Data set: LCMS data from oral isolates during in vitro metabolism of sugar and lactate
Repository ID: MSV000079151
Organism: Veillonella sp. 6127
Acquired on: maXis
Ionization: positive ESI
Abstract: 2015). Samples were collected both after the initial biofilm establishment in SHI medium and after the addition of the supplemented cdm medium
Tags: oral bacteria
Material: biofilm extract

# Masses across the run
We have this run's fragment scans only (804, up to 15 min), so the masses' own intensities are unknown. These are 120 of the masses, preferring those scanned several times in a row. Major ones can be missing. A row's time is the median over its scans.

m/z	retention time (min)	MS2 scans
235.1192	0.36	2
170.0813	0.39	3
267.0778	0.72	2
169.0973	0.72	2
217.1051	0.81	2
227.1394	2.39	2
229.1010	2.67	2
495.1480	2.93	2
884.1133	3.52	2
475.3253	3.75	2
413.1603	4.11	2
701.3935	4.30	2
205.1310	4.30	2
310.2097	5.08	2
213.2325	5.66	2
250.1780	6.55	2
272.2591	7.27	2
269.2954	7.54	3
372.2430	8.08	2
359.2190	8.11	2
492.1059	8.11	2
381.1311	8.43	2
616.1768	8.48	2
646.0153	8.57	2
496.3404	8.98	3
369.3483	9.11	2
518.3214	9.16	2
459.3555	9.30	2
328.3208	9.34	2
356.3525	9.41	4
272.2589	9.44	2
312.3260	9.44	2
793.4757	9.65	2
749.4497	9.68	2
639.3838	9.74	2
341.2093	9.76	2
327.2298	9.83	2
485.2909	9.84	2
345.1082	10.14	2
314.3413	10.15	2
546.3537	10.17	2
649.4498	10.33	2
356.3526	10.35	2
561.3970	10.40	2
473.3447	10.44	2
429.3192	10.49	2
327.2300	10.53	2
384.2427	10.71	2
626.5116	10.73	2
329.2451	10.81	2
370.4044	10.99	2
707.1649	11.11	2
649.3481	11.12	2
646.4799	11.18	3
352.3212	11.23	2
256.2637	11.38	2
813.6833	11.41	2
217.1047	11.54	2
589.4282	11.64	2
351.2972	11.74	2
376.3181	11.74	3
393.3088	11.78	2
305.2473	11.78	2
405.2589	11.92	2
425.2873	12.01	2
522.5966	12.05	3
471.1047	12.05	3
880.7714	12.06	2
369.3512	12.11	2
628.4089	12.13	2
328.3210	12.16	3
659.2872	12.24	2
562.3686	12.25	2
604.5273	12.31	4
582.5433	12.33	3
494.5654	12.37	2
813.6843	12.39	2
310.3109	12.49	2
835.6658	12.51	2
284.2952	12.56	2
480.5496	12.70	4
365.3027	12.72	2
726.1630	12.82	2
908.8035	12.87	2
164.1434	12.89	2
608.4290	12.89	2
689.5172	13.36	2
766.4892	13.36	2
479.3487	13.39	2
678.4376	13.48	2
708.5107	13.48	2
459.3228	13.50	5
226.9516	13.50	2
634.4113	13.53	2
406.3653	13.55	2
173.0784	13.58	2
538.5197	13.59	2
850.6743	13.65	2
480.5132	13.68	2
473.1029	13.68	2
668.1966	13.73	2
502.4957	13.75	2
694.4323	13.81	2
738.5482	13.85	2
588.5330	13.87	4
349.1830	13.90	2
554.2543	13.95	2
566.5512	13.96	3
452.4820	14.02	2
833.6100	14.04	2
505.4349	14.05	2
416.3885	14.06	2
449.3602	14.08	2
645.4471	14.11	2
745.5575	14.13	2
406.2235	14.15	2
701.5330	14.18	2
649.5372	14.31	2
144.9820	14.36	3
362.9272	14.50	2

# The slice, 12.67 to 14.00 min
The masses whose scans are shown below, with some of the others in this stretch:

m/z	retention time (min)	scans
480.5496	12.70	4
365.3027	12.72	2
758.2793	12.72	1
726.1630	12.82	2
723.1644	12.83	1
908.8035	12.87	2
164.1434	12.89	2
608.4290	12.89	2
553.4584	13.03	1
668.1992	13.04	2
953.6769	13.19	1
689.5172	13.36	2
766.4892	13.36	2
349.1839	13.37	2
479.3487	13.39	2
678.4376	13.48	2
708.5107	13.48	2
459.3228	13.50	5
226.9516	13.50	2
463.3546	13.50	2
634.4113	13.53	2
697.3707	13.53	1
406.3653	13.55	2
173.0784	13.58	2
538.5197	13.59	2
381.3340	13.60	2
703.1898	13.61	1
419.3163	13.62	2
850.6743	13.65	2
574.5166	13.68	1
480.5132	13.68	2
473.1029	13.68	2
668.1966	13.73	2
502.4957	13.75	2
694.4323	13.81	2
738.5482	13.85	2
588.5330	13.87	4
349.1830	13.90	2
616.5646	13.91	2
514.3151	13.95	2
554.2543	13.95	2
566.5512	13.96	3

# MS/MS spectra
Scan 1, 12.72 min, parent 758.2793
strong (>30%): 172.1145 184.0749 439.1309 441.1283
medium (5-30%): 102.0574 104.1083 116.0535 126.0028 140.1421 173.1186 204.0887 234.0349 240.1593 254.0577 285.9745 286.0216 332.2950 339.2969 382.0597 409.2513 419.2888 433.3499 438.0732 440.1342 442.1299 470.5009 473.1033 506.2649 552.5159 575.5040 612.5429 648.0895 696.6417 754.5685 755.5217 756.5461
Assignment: Low-mass fragments fit 140.1421 C9H18N+, 104.1083 C5H14NO+. No confident formula. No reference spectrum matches.

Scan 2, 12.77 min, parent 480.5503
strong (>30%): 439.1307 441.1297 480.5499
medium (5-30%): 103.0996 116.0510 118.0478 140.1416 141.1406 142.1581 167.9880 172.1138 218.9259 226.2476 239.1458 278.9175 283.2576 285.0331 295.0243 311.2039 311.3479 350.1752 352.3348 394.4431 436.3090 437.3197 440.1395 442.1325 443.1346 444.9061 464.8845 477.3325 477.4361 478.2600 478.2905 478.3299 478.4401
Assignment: Low-mass fragments fit 142.1581 C9H20N+, 140.1416 C9H18N+, 118.0478 C4H8NO3+. No confident formula. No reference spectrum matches.

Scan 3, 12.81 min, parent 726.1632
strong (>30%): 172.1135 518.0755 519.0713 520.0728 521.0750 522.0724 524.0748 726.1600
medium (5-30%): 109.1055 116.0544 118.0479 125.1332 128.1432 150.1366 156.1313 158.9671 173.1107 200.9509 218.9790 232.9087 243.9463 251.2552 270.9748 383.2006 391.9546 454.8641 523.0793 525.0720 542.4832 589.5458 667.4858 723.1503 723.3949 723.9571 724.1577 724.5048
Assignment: Precursor loses C8H13NO5 to 523.0793. Low-mass fragments fit 128.1432 C8H18N+, 125.1332 C9H17+, 118.0479 C4H8NO3+. No confident formula. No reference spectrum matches.

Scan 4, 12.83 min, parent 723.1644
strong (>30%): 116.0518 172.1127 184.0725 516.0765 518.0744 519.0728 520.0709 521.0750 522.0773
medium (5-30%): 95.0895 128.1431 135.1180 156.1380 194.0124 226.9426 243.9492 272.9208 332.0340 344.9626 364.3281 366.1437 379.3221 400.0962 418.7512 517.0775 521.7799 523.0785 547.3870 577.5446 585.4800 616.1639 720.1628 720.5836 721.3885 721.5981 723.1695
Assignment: Low-mass fragments fit 135.1180 C10H15+, 128.1431 C8H18N+. No confident formula. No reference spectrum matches.

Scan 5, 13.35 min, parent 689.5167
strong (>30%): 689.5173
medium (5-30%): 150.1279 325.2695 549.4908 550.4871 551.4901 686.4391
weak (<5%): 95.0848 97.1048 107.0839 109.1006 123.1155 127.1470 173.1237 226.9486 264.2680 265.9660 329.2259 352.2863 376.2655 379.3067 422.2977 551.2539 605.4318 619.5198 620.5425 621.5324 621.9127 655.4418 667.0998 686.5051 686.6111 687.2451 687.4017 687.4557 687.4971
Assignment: Tentative composition C38H74O8P+.

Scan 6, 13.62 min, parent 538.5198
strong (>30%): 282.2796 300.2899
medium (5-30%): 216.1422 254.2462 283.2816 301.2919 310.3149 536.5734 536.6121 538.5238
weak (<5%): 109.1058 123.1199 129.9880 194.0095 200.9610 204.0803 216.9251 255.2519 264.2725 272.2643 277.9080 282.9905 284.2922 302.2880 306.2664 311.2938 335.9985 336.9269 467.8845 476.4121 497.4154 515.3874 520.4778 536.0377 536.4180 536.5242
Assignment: Ion formula C34H68NO3+; adduct and structure open. This scan alone may not settle the call.
Assigned peaks: 254.2462 C16H32NO+; 282.2796 C18H36NO+; 284.2922 C18H38NO+; 300.2899 C18H38NO2+; 538.5238 C34H68NO3+ (precursor)

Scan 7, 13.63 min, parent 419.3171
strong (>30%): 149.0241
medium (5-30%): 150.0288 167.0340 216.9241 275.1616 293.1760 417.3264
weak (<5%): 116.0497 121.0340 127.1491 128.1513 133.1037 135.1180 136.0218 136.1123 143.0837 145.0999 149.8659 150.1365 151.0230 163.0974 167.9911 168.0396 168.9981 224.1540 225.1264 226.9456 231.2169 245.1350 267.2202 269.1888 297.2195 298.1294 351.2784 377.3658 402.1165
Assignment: Ion C26H43O4+, likely [M+H]+ of C26H42O4; structure open. Class: Benzene and substituted derivatives.
Assigned peaks: 127.1491 C9H19+; 135.1180 C10H15+; 149.0241 C8H5O3+; 167.0340 C8H7O4+; 225.1264 C16H17O+; 275.1616 C17H23O3+; 293.1760 C17H25O4+

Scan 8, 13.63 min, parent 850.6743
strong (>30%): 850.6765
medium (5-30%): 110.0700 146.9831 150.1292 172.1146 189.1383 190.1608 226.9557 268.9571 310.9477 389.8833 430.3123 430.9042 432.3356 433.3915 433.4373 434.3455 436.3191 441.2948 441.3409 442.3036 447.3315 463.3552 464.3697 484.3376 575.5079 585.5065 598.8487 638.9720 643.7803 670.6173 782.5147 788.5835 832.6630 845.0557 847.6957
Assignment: A weak lead: HexCer 42:1;O3, C48H93NO9, [M+Na]+. Another ion of the same compound would help confirm this.
Assigned peaks: 150.1292 C10H16N+; 190.1608 C13H20N+; 447.3315 C24H47O7+; 575.5079 C37H67O4+; 585.5065 C35H69O6+; 832.6630 C48H91NNaO8+ (loss of H2O); 850.6765 C48H93NNaO9+ (precursor)

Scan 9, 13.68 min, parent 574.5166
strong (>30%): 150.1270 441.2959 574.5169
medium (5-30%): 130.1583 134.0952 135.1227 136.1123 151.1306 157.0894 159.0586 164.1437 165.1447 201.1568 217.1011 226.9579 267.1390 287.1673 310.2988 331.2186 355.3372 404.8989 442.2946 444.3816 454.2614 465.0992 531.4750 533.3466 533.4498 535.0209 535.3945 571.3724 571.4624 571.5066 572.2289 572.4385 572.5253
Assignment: Low-mass fragments fit 164.1437 C11H18N+, 136.1123 C9H14N+, 130.1583 C8H20N+. No confident formula. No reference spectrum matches.

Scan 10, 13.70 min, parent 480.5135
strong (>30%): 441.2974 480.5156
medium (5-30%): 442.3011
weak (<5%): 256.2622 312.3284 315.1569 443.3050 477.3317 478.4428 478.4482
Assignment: Tentative composition C32H66NO+. This scan alone may not settle the call. Some main peaks are unassigned, so the spectrum may be mixed.

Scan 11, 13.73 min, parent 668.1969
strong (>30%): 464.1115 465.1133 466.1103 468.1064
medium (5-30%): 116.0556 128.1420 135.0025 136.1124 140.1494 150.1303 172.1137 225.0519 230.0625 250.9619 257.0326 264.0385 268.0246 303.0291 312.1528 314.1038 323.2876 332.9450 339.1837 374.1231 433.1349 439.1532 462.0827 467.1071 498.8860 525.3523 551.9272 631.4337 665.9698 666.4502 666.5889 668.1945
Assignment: Low-mass fragments fit 136.1124 C9H14N+, 128.1420 C8H18N+. No confident formula. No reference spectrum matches.

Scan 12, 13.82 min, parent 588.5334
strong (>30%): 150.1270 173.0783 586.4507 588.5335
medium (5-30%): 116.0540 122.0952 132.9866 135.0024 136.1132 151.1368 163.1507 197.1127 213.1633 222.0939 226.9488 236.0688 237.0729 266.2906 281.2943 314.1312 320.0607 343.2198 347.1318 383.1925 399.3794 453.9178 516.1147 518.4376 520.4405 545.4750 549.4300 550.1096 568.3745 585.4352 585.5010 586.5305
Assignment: Ion formula C36H71NNaO3+; adduct and structure open. Another ion of the same compound would help confirm this.

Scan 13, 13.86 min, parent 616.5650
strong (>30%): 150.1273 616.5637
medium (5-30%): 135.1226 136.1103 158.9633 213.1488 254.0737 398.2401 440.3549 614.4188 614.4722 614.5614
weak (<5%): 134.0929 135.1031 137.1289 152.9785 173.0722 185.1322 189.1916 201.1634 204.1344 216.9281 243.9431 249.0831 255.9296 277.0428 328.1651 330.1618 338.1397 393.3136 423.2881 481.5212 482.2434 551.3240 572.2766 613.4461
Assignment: Tentative composition C38H75NNaO3+. Another ion of the same compound would help confirm this.

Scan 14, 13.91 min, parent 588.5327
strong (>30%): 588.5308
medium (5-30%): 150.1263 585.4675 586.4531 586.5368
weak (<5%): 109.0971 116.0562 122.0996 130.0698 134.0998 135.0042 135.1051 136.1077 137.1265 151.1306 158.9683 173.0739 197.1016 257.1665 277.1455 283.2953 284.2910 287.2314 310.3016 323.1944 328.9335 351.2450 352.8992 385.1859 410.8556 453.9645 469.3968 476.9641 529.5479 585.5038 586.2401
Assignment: Tentative composition C36H71NNaO3+. Another ion of the same compound would help confirm this.

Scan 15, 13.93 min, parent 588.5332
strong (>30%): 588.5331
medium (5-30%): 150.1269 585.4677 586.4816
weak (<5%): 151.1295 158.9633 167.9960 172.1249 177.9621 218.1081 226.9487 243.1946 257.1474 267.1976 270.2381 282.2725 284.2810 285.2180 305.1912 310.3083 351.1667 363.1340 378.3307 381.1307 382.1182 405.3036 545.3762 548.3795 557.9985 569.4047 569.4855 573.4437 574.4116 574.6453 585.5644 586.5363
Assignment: Tentative composition C36H71NNaO3+. Another ion of the same compound would help confirm this.

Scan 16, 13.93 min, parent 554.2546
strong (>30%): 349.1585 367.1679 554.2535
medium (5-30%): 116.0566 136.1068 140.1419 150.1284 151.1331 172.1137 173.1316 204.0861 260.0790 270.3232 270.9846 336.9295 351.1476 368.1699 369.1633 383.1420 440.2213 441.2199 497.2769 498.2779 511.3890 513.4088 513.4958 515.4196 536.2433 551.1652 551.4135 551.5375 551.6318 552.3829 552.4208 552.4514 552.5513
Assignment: Precursor loses H2O to 536.2433. Low-mass fragments fit 150.1284 C10H16N+, 140.1419 C9H18N+. Formula candidates: C26H40N3O8S+ 0.09. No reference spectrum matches.

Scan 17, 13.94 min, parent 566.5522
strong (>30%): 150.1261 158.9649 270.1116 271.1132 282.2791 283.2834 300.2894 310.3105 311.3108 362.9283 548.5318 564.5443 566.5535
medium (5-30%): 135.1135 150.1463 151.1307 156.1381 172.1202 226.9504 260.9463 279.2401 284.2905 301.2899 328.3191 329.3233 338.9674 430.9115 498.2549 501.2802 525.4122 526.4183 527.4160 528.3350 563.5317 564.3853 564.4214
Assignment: Tentative composition C36H72NO3+.

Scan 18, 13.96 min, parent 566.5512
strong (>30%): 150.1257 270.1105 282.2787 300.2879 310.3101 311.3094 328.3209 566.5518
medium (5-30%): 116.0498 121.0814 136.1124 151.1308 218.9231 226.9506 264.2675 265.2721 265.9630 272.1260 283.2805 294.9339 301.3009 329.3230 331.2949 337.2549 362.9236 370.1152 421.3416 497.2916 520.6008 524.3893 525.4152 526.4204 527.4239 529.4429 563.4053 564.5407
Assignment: Tentative composition C36H72NO3+.
Assigned peaks: 136.1124 C9H14N+; 150.1257 C10H16N+; 264.2675 C18H34N+; 282.2787 C18H36NO+; 300.2879 C18H38NO2+; 310.3101 C20H40NO+; 328.3209 C20H42NO2+; 566.5518 C36H72NO3+ (precursor)

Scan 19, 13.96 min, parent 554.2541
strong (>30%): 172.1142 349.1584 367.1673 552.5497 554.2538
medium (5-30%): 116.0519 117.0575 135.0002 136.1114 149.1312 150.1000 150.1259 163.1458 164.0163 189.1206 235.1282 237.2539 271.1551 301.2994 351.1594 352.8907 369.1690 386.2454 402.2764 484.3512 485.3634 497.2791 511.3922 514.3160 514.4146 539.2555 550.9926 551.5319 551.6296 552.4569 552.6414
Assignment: Tentative composition C26H40N3O8S+. The call may need more than this one scan.
Ranked candidates for C26H39N3O8S [M+H]+: CC(C)CN(CC(O)C(N)Cc1ccccc1)S(=O)(=O)c1ccc(NC2OC(CO)C(O)C(O)C2O)cc1 (in silico): 0.12; something else: 0.88
Assigned peaks: 116.0519 C5H10NS+; 136.1114 C9H14N+; 149.1312 C11H17+; 150.1259 C10H16N+; 164.0163 C8H6NOS+; 172.1142 C9H18NS+; 271.1551 C14H23O5+; 367.1673 C18H27N2O4S+; 554.2538 C26H40N3O8S+ (precursor)

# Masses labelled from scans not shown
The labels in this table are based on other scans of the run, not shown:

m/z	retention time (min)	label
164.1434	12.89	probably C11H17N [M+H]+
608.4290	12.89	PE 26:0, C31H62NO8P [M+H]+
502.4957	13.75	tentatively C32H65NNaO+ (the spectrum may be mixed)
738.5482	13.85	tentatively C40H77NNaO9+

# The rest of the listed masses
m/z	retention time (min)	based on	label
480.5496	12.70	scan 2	unlabelled
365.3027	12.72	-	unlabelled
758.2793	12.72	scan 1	unlabelled
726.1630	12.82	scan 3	unlabelled
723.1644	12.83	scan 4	unlabelled
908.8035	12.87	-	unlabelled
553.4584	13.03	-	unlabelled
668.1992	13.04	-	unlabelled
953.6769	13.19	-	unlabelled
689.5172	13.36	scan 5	tentatively C38H74O8P+
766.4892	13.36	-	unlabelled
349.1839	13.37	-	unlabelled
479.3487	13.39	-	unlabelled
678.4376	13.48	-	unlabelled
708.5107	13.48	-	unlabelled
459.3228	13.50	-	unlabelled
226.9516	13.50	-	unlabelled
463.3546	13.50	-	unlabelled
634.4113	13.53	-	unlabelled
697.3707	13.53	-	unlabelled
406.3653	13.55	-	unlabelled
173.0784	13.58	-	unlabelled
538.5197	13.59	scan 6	probably C34H68NO3+
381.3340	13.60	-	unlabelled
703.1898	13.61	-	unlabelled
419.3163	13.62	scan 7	probably C26H42O4 [M+H]+
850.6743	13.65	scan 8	tentatively HexCer 42:1;O3, C48H93NO9 [M+Na]+
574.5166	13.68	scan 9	unlabelled
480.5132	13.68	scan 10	tentatively C32H66NO+ (the spectrum may be mixed)
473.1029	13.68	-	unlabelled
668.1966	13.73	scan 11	unlabelled
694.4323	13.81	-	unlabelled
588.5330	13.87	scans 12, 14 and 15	probably C36H71NNaO3+
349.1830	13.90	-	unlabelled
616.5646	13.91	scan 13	tentatively C38H75NNaO3+
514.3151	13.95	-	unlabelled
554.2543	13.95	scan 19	tentatively C26H40N3O8S+
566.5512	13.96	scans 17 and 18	tentatively C36H72NO3+